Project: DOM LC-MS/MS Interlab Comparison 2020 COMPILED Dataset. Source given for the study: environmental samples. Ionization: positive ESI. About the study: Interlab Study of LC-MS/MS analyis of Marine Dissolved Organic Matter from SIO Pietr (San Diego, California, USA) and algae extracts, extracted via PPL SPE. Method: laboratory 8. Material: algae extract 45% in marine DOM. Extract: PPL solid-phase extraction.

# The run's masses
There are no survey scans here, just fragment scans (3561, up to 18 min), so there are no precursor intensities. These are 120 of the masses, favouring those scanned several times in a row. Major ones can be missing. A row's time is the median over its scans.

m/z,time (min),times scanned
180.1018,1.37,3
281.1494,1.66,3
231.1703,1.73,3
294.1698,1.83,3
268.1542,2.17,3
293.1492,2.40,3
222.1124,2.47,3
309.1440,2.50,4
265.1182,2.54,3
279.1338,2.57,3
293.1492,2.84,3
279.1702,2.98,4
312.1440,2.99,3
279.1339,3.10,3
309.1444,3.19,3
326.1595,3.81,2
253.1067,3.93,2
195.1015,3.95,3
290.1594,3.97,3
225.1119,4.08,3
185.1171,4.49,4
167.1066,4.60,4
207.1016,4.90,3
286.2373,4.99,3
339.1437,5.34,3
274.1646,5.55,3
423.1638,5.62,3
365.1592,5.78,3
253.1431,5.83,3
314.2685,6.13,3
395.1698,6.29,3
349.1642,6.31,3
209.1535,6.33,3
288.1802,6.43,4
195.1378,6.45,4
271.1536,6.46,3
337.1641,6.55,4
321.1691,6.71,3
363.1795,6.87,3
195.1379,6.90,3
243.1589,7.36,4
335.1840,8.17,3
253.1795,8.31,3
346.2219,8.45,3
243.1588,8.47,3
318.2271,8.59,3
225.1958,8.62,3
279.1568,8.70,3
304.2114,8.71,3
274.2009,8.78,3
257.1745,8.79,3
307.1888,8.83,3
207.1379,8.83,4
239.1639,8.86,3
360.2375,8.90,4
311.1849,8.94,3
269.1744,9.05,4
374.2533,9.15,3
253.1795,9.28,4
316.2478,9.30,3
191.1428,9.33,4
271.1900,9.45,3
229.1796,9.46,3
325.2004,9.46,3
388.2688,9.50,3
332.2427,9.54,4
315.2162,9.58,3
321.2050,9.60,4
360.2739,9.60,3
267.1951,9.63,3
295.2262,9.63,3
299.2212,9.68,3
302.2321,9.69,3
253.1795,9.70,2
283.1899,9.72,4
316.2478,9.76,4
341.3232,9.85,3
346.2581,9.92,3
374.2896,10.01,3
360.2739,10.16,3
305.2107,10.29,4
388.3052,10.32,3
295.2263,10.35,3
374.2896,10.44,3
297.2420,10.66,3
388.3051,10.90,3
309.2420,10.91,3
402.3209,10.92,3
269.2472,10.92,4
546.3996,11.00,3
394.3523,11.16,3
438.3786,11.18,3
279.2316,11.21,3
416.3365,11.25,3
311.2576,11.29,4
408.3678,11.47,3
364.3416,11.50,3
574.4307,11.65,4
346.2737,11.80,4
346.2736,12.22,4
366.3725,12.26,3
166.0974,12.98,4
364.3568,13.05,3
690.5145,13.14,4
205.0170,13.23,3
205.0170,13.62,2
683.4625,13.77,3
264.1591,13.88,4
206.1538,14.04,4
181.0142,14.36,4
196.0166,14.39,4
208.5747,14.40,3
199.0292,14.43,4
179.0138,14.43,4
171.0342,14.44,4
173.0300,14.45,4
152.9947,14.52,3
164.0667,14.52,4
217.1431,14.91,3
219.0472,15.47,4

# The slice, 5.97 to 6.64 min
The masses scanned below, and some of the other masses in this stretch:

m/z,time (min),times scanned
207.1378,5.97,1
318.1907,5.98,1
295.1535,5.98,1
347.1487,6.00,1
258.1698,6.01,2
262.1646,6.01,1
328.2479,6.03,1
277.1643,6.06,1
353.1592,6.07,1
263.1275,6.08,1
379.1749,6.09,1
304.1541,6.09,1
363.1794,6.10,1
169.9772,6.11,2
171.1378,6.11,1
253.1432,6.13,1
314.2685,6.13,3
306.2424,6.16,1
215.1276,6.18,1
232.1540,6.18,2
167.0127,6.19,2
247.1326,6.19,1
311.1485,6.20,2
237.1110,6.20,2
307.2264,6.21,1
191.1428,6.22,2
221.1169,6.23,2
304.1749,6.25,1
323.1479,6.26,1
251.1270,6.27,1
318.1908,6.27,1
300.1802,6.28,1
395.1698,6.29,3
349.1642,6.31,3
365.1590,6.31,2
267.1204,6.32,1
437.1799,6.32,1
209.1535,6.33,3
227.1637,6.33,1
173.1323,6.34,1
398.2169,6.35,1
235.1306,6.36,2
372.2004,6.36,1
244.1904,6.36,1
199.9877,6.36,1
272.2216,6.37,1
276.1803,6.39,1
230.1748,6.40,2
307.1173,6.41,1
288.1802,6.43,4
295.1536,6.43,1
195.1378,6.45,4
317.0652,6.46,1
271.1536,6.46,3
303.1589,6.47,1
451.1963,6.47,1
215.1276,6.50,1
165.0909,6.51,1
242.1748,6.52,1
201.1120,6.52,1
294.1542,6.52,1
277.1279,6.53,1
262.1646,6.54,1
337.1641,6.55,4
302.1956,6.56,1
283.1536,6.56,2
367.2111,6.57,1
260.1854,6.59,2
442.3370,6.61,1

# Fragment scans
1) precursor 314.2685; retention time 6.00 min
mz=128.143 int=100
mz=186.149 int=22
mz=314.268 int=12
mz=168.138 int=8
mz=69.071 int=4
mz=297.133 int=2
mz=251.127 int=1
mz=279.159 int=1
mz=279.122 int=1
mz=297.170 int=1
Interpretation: The ion is C18H36NO3+.
Peak formulas, by exact mass: 128.143 C8H18N+; 168.138 C10H18NO+; 186.149 C10H20NO2+; 314.268 C18H36NO3+ (precursor)

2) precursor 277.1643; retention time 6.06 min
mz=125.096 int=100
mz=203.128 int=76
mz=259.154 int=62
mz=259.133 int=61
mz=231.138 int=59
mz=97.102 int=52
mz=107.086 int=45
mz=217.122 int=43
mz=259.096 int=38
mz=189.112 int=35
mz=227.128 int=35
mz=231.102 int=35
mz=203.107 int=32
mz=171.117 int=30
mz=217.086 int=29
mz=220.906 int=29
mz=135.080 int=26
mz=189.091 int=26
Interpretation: Likely formula C13H24O6 ([M+H]+, ion C13H25O6+).
Ranked candidates for C13H24O6 [M+H]+: 0.07 9-O-(2,3-dihydroxypropyl) 1-O-methyl nonanedioate, COC(=O)CCCCCCCC(=O)OCC(O)CO (in silico); 0.93 not listed
Peak formulas, by exact mass: 97.102 C7H13+; 107.086 C8H11+; 125.096 C8H13O+; 135.080 C9H11O+; 189.091 C12H13O2+; 189.112 C9H17O4+ (C4H8O2 lost); 203.128 C10H19O4+ (C3H6O2 lost); 227.128 C12H19O4+; 259.154 C13H23O5+ (H2O lost)

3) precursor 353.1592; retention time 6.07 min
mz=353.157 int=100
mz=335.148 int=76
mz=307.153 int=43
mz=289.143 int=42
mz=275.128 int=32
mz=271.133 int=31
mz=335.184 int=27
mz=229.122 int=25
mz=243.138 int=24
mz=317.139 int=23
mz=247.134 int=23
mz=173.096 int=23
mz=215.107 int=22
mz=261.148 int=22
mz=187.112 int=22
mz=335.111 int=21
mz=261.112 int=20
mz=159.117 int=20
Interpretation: Precursor loses H2O to 335.148, 2 H2O to 317.139, CH2O2 + H2O to 289.143, C6H12O6 to 173.096. Fragments with one fitting formula: 159.117 C12H15+.

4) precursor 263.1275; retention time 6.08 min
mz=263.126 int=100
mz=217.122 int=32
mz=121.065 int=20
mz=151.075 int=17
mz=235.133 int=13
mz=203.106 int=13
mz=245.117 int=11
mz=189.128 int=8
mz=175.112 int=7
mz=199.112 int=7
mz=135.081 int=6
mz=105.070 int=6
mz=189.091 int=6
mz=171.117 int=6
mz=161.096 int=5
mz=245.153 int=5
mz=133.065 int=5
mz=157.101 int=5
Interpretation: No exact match. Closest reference: Terrecyclic Acid, C=C1C(=O)CC2C3CCC(C(=O)O)C12CC3(C)C ([M+H]+ 249.1485), shifted by +13.9793 (+O -H2). 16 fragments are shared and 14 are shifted. Likely C15H18O4, observed as [M+H]+. The link is tentative.
Peak formulas, by exact mass: 105.070 C8H9+; 121.065 C8H9O+; 133.065 C9H9O+; 135.081 C9H11O+; 151.075 C9H11O2+; 157.101 C12H13+; 161.096 C11H13O+; 171.117 C13H15+ (C2H4O4 lost); 175.112 C12H15O+ (C3H4O3 lost); 189.091 C12H13O2+ (C3H6O2 lost); 189.128 C13H17O+ (C2H2O3 lost); 199.112 C14H15O+ (CH2O2 + H2O lost); 203.106 C13H15O2+ (C2H4O2 lost); 217.122 C14H17O2+ (CH2O2 lost); 235.133 C14H19O3+ (CO lost); 245.117 C15H17O3+ (H2O lost); 263.126 C15H19O4+ (precursor)

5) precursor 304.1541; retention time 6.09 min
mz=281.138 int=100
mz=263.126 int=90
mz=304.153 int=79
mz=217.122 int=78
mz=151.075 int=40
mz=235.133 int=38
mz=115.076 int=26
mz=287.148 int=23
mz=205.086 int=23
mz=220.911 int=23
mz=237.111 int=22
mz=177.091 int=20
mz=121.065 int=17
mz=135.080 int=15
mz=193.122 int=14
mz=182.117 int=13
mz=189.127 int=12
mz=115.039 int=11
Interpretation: The ion is C17H22NO4+. This scan alone may not settle the call.
Peak formulas, by exact mass: 115.039 C5H7O3+; 115.076 C6H11O2+; 121.065 C8H9O+; 135.080 C9H11O+; 151.075 C9H11O2+; 177.091 C11H13O2+; 182.117 C10H16NO2+; 189.127 C13H17O+; 193.122 C12H17O2+; 205.086 C12H13O3+ (C5H9NO lost); 217.122 C14H17O2+ (C3H5NO2 lost); 235.133 C14H19O3+ (C3H3NO lost); 304.153 C17H22NO4+ (precursor)

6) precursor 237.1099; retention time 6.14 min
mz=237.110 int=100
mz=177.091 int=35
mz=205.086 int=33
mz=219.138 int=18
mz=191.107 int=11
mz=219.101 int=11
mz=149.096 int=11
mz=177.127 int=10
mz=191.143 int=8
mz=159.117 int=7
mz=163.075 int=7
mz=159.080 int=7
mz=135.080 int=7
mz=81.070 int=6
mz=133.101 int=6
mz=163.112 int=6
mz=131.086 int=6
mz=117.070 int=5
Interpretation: The ion is C11H18NaO4+. Another ion of the same compound would help confirm this.
Peak formulas, by exact mass: 81.070 C6H9+; 117.070 C9H9+; 131.086 C10H11+; 133.101 C10H13+; 135.080 C9H11O+; 149.096 C10H13O+; 159.080 C11H11O+; 163.075 C10H11O2+; 163.112 C11H15O+; 177.091 C11H13O2+; 237.110 C11H18NaO4+ (precursor)

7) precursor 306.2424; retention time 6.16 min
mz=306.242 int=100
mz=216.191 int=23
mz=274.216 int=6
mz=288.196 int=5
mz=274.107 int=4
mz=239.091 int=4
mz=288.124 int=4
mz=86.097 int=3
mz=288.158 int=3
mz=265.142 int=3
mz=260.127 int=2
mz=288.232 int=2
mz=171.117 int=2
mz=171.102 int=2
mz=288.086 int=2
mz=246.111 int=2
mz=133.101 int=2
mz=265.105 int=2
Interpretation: The ion is C19H32NO2+. This scan alone may not settle the call.

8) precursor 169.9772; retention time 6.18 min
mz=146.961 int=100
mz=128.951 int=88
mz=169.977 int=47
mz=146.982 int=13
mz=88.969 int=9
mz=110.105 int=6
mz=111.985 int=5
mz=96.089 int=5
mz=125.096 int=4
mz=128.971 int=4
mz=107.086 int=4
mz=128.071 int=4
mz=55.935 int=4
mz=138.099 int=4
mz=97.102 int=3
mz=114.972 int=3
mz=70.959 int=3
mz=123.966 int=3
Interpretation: Reads as inorganic or metal-containing ion.

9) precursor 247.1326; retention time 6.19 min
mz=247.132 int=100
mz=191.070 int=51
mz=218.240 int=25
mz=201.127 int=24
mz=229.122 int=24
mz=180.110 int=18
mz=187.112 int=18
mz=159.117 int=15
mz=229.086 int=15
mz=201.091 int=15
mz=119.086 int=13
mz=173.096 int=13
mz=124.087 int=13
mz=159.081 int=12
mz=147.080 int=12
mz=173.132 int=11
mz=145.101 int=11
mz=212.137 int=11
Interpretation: The ion is C15H19O3+.
Peak formulas, by exact mass: 119.086 C9H11+; 145.101 C11H13+; 147.080 C10H11O+; 159.081 C11H11O+ (C4H8O2 lost); 159.117 C12H15+ (C3H4O3 lost); 173.096 C12H13O+ (C3H6O2 lost); 173.132 C13H17+ (C2H2O3 lost); 187.112 C13H15O+ (C2H4O2 lost); 191.070 C11H11O3+ (C4H8 lost); 201.091 C13H13O2+ (C2H6O lost); 201.127 C14H17O+ (CH2O2 lost); 229.122 C15H17O2+ (H2O lost); 247.132 C15H19O3+ (precursor)

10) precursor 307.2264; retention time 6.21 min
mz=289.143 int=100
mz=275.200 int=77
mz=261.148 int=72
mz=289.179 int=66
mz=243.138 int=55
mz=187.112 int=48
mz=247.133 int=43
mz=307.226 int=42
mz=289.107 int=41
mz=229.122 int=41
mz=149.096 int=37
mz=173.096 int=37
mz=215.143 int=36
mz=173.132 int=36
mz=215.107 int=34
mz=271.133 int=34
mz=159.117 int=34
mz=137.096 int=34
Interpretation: Best ion formula, uncertain: C19H31O3+.

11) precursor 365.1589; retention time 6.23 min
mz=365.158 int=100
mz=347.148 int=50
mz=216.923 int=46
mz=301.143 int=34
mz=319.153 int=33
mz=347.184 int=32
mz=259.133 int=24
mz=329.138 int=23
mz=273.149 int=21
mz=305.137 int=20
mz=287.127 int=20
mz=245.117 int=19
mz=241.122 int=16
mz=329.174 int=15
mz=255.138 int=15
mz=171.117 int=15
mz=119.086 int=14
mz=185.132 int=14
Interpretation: Likely formula C19H24O7 ([M+H]+, ion C19H25O7+).
Peak formulas, by exact mass: 119.086 C9H11+; 171.117 C13H15+; 185.132 C14H17+; 241.122 C16H17O2+; 245.117 C15H17O3+; 255.138 C17H19O2+; 259.133 C16H19O3+; 273.149 C17H21O3+ (C2H4O4 lost); 301.143 C18H21O4+ (CH2O2 + H2O lost); 329.138 C19H21O5+ (2 H2O lost); 365.158 C19H25O7+ (precursor)

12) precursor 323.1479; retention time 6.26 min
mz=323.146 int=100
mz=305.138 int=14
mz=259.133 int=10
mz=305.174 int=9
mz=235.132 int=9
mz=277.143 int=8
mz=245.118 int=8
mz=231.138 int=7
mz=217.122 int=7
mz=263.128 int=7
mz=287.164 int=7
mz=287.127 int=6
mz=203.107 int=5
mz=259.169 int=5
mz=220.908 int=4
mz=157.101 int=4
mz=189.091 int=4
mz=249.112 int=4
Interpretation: Precursor loses H2O to 305.138, CH2O2 to 277.143, C2H4O2 to 263.128, CH2O2 + H2O to 259.133. Fragments with one fitting formula: 157.101 C12H13+.

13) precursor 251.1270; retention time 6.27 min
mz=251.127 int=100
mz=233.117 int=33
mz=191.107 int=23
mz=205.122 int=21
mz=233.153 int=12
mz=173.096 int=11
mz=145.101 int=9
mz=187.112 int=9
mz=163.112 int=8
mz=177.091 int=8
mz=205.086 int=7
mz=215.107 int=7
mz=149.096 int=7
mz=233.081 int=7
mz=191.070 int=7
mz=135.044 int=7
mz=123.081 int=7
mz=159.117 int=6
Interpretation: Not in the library, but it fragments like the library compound (CC(C(=O)O)=C1CCC2(C)CCC(=O)C(C)C2C1=O) offset by -14.0157 = -CH2. (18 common, 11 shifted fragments) Ion C14H19O4+, neutral C14H18O4. Treat the relationship as a lead only.
Peak formulas, by exact mass: 123.081 C8H11O+; 145.101 C11H13+; 149.096 C10H13O+; 159.117 C12H15+ (C2H4O4 lost); 163.112 C11H15O+ (C3H4O3 lost); 173.096 C12H13O+ (C2H6O3 lost); 177.091 C11H13O2+ (C3H6O2 lost); 187.112 C13H15O+ (CH2O2 + H2O lost); 191.107 C12H15O2+ (C2H4O2 lost); 205.122 C13H17O2+ (CH2O2 lost); 215.107 C14H15O2+ (2 H2O lost); 233.117 C14H17O3+ (H2O lost); 251.127 C14H19O4+ (precursor)

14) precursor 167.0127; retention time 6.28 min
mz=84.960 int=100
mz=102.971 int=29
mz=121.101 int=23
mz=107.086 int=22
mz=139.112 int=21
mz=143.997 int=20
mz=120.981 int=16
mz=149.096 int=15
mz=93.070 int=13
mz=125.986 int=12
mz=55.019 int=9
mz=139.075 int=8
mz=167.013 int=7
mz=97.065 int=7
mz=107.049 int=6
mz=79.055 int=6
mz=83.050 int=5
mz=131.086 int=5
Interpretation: Likely calcium adduct ion: CaC5H7N2O2+. This scan alone may not settle the call.

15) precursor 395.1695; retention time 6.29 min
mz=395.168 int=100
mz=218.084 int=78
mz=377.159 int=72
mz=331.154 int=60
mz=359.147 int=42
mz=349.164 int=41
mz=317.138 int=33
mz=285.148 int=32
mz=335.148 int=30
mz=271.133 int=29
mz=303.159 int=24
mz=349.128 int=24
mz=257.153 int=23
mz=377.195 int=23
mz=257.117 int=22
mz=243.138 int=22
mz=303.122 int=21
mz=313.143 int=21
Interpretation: Precursor loses H2O to 377.159, C2H6O to 349.128, CH2O2 + H2O to 331.154.

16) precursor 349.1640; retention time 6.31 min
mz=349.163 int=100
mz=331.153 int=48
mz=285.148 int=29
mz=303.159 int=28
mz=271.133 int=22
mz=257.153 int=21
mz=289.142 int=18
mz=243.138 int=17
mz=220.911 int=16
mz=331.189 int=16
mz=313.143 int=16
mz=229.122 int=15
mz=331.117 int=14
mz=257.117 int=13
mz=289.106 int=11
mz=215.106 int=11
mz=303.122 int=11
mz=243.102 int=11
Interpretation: Precursor loses H2O to 331.153, CH2O2 to 303.159, C2H4O2 to 289.142, CH2O2 + H2O to 285.148.

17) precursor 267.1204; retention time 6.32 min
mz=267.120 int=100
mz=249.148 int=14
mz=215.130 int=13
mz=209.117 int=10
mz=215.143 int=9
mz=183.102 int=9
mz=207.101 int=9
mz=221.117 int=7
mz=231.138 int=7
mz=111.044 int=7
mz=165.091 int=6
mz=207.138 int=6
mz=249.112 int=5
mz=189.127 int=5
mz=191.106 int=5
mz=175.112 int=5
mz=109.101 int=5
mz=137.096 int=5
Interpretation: Fragments with one fitting formula: 137.096 C9H13O+, 111.044 C6H7O2+, 109.101 C8H13+.

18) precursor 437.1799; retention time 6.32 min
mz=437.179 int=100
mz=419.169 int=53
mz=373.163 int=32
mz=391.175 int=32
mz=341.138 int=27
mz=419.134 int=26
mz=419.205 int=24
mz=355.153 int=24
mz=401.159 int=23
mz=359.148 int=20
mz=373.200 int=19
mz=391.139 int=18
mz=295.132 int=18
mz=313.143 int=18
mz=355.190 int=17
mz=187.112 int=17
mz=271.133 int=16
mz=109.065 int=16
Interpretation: The ion is C22H29O9+.
Peak formulas, by exact mass: 109.065 C7H9O+; 187.112 C13H15O+; 271.133 C17H19O3+; 341.138 C20H21O5+; 391.139 C20H23O8+ (C2H6O lost); 391.175 C21H27O7+ (CH2O2 lost); 401.159 C22H25O7+ (2 H2O lost); 419.169 C22H27O8+ (H2O lost); 437.179 C22H29O9+ (precursor)

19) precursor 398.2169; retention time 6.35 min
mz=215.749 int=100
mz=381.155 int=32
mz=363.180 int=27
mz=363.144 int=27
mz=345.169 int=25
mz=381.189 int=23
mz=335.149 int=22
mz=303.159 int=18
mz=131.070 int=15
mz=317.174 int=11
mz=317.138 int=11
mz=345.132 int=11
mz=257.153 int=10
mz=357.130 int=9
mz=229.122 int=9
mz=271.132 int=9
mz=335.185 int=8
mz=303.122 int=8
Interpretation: Likely formula C20H28O7 ([M+NH4]+, ion C20H32NO7+). Some main peaks are unassigned, so the spectrum may be mixed.

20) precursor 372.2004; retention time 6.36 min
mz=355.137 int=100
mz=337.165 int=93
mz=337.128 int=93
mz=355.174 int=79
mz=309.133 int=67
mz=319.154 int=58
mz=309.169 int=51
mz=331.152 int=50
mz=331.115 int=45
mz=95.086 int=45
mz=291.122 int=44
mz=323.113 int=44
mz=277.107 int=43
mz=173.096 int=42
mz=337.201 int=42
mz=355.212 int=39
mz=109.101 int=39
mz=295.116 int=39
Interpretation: The ion is C18H30NO7+. This scan alone may not settle the call.
Peak formulas, by exact mass: 95.086 C7H11+; 109.101 C8H13+; 173.096 C12H13O+; 277.107 C15H17O5+; 309.133 C16H21O6+; 309.169 C17H25O5+ (CH5NO2 lost); 319.154 C18H23O5+ (2 H2O + NH3 lost); 337.165 C18H25O6+ (H2O + NH3 lost)

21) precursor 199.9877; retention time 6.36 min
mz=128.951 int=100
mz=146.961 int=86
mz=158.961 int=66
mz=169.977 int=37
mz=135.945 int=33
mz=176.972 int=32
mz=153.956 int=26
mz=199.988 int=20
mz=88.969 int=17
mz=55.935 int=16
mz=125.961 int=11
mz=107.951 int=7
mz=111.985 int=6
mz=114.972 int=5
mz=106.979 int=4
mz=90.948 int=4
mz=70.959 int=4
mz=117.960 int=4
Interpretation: Reads as inorganic or metal-containing ion.

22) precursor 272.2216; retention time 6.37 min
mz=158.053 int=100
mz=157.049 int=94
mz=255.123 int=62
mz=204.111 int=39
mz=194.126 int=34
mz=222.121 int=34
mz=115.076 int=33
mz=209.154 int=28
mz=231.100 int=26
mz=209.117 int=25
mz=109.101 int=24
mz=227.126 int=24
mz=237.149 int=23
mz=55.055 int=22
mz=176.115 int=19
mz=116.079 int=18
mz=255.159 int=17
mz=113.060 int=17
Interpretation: Best ion formula, uncertain: C15H30NO3+. This scan alone may not settle the call. Some main peaks are unassigned, so the spectrum may be mixed.

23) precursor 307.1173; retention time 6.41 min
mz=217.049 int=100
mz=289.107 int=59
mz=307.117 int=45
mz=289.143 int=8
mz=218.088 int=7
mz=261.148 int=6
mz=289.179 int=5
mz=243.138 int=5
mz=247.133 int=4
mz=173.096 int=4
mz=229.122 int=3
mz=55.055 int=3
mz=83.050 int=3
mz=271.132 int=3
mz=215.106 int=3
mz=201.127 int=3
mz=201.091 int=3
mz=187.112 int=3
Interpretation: Likely formula C16H18O6 ([M+H]+, ion C16H19O6+).
Peak formulas, by exact mass: 217.049 C12H9O4+ (C4H10O2 lost); 289.107 C16H17O5+ (H2O lost); 307.117 C16H19O6+ (precursor)

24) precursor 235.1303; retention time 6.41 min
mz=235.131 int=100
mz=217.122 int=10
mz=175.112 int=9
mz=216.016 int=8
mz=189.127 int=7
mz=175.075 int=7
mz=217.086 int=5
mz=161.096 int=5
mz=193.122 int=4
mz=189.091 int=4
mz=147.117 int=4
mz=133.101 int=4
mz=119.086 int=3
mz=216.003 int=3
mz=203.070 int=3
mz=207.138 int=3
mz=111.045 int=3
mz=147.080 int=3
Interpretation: Likely formula C12H20O3 ([M+Na]+, ion C12H20NaO3+).

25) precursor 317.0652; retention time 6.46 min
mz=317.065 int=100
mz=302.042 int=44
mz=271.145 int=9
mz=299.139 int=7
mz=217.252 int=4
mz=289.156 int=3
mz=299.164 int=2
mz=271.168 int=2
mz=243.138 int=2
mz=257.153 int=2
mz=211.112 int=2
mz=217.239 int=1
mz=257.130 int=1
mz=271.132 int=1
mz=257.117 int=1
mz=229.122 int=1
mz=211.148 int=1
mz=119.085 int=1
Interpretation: The ion is C16H13O7+. This scan alone may not settle the call.
Peak formulas, by exact mass: 302.042 C15H10O7+•; 317.065 C16H13O7+ (precursor)

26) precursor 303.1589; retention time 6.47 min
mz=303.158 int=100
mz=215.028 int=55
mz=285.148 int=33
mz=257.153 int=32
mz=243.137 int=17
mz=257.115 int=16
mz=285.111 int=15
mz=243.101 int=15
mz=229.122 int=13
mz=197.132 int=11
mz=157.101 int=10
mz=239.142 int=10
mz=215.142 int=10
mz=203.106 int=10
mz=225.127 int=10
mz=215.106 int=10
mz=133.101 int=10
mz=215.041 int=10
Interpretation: Precursor loses CH2O2 to 257.153, C2H4O2 to 243.137, CH2O2 + H2O to 239.142, C6H10O4 to 157.101. Fragments with one fitting formula: 133.101 C10H13+.

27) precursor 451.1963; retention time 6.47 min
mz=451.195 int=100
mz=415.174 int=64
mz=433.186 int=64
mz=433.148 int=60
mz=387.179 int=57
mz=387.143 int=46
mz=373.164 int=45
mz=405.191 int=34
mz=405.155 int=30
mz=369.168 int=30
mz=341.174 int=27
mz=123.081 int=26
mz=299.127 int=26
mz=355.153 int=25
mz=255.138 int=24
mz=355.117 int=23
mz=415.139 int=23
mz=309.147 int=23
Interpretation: Best ion formula, uncertain: C23H31O9+.
Peak formulas, by exact mass: 123.081 C8H11O+; 255.138 C17H19O2+; 373.164 C21H25O6+ (C2H6O3 lost); 387.143 C21H23O7+; 405.155 C21H25O8+ (C2H6O lost); 405.191 C22H29O7+ (CH2O2 lost); 433.186 C23H29O8+ (H2O lost); 451.195 C23H31O9+ (precursor)

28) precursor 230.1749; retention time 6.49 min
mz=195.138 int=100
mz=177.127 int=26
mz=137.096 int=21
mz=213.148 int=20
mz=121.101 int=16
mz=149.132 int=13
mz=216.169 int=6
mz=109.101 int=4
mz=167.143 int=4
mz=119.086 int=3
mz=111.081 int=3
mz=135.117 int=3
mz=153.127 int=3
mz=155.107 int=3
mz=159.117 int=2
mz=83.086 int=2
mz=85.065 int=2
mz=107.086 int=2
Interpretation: Comes out with scan 24, and together they fit one molecule, C12H20O3, as [M+Na]+ there and [M+NH4]+ here. The ion is then C12H24NO3+.
Peak formulas, by exact mass: 121.101 C9H13+; 137.096 C9H13O+; 149.132 C11H17+; 177.127 C12H17O+ (2 H2O + NH3 lost); 195.138 C12H19O2+ (H2O + NH3 lost); 213.148 C12H21O3+ (NH3 lost)

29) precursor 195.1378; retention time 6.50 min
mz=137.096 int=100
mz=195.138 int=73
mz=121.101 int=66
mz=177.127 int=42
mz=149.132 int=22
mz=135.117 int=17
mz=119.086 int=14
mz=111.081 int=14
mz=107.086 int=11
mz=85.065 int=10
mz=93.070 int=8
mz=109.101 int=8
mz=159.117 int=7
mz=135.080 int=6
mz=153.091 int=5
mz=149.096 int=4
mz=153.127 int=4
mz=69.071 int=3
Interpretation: The ion is C12H19O2+.
Peak formulas, by exact mass: 85.065 C5H9O+; 93.070 C7H9+; 107.086 C8H11+ (C4H8O2 lost); 109.101 C8H13+ (C4H6O2 lost); 111.081 C7H11O+ (C5H8O lost); 119.086 C9H11+ (C3H8O2 lost); 121.101 C9H13+ (C3H6O2 lost); 135.080 C9H11O+ (C3H8O lost); 135.117 C10H15+ (C2H4O2 lost); 137.096 C9H13O+ (C3H6O lost); 149.096 C10H13O+ (C2H6O lost); 149.132 C11H17+ (CH2O2 lost); 153.091 C9H13O2+ (C3H6 lost); 153.127 C10H17O+ (C2H2O lost); 159.117 C12H15+ (2 H2O lost); 177.127 C12H17O+ (H2O lost); 195.138 C12H19O2+ (precursor)

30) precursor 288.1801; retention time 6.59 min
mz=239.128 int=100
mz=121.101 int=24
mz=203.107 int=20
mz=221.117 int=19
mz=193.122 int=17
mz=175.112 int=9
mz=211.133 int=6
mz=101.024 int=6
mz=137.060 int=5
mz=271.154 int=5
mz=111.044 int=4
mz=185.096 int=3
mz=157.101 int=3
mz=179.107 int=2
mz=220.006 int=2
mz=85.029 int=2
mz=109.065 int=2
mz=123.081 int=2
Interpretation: The ion is C14H26NO5+.
Peak formulas, by exact mass: 101.024 C4H5O3+; 111.044 C6H7O2+; 121.101 C9H13+; 137.060 C8H9O2+; 175.112 C12H15O+; 193.122 C12H17O2+; 203.107 C13H15O2+; 211.133 C12H19O3+ (C2H7NO2 lost); 221.117 C13H17O3+; 239.128 C13H19O4+; 271.154 C14H23O5+ (NH3 lost)

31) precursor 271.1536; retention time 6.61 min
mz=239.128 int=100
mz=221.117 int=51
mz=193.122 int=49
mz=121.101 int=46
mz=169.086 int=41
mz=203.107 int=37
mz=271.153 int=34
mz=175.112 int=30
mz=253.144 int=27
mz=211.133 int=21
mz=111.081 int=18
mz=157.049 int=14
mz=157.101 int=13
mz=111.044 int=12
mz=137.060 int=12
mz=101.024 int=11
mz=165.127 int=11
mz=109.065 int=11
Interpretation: Likely formula C14H22O5 ([M+H]+, ion C14H23O5+).
Peak formulas, by exact mass: 101.024 C4H5O3+; 109.065 C7H9O+; 111.044 C6H7O2+; 111.081 C7H11O+; 121.101 C9H13+; 137.060 C8H9O2+; 157.049 C7H9O4+; 157.101 C12H13+; 165.127 C11H17O+; 169.086 C9H13O3+; 175.112 C12H15O+; 193.122 C12H17O2+ (C2H6O3 lost); 203.107 C13H15O2+; 211.133 C12H19O3+ (C2H4O2 lost); 221.117 C13H17O3+; 239.128 C13H19O4+ (CH4O lost); 253.144 C14H21O4+ (H2O lost); 271.153 C14H23O5+ (precursor)

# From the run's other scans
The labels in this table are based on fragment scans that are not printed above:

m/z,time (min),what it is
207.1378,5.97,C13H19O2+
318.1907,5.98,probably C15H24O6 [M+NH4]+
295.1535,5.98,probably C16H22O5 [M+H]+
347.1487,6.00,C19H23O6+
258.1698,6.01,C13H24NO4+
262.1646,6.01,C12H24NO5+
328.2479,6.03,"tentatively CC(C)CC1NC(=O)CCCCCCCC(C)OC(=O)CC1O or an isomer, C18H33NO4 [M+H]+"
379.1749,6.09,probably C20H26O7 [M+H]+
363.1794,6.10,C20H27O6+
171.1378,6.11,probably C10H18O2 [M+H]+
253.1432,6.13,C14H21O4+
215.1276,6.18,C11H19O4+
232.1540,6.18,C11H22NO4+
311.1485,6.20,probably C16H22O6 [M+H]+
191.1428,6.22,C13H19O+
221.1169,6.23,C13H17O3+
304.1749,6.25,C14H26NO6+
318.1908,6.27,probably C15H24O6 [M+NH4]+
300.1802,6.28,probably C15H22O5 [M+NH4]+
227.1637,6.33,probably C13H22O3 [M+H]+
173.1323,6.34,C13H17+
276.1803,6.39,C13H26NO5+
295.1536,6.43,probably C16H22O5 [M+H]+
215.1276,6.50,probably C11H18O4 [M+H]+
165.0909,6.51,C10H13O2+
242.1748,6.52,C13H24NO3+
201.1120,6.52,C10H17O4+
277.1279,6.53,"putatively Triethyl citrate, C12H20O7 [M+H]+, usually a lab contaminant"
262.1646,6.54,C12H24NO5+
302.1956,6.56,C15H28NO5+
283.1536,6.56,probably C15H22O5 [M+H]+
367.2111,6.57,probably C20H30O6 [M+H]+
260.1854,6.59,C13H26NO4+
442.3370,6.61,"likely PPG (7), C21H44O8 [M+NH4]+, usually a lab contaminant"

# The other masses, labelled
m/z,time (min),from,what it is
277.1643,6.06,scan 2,probably C13H24O6 [M+H]+
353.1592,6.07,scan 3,unlabelled
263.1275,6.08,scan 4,probably C15H18O4 [M+H]+
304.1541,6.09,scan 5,probably C17H22NO4+
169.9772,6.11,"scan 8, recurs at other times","probably an inorganic or metal-containing ion (perhaps background, or a peak's tail)"
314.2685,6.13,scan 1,C18H36NO3+
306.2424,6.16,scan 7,probably C19H32NO2+
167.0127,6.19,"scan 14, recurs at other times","probably a calcium adduct ion (perhaps background, or a peak's tail)"
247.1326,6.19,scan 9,C15H19O3+
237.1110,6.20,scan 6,probably C11H18NaO4+
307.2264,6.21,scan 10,tentatively C19H31O3+
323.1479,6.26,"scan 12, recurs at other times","unlabelled (perhaps background, or a peak's tail)"
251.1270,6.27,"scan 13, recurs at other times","C14H19O4+ (perhaps background, or a peak's tail)"
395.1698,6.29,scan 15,unlabelled
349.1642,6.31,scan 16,unlabelled
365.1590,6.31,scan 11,probably C19H24O7 [M+H]+
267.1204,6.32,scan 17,unlabelled
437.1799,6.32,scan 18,C22H29O9+
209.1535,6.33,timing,probably [M+H-H2O]+ of the molecule that gives 227.1637 (C13H22O3)
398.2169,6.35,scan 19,probably C20H28O7 [M+NH4]+ (the spectrum may be mixed)
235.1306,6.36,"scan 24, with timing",probably [M+Na]+ of the molecule that gives 230.1748 (C12H20O3)
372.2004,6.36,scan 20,probably C18H30NO7+
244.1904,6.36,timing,probably [M+NH4]+ of the molecule that gives 227.1637 (C13H22O3)
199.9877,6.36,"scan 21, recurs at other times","probably an inorganic or metal-containing ion (perhaps background, or a peak's tail)"
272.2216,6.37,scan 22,tentatively C15H30NO3+ (the spectrum may be mixed)
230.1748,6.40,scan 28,probably C12H20O3 [M+NH4]+
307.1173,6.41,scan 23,probably C16H18O6 [M+H]+
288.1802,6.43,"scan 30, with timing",probably [M+NH4]+ of the molecule that gives 271.1536 (C14H22O5)
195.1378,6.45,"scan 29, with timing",probably [M+H-H2O]+ of the molecule that gives 230.1748 (C12H20O3)
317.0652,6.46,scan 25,probably C16H13O7+
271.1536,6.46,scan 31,probably C14H22O5 [M+H]+
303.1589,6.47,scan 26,unlabelled
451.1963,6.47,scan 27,tentatively C23H31O9+
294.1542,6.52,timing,"probably [M+NH4]+ of the molecule that gives 277.1279 (putatively Triethyl citrate), usually a lab contaminant"
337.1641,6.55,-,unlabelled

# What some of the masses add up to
- At 6.33 min, 3 masses probably come from one molecule, C13H22O3: 227.1637 [M+H]+, 244.1904 [M+NH4]+ and 209.1535 [M+H-H2O]+.
- At 6.40 min, 3 masses probably come from one molecule, C12H20O3: 230.1748 [M+NH4]+, 235.1306 [M+Na]+ and 195.1378 [M+H-H2O]+.
- At 6.46 min, 2 masses probably come from one molecule, C14H22O5: 271.1536 [M+H]+ and 288.1802 [M+NH4]+.
- At 6.53 min, 2 masses probably come from one molecule, putatively Triethyl citrate (C12H20O7), usually a lab contaminant: 277.1279 [M+H]+ and 294.1542 [M+NH4]+.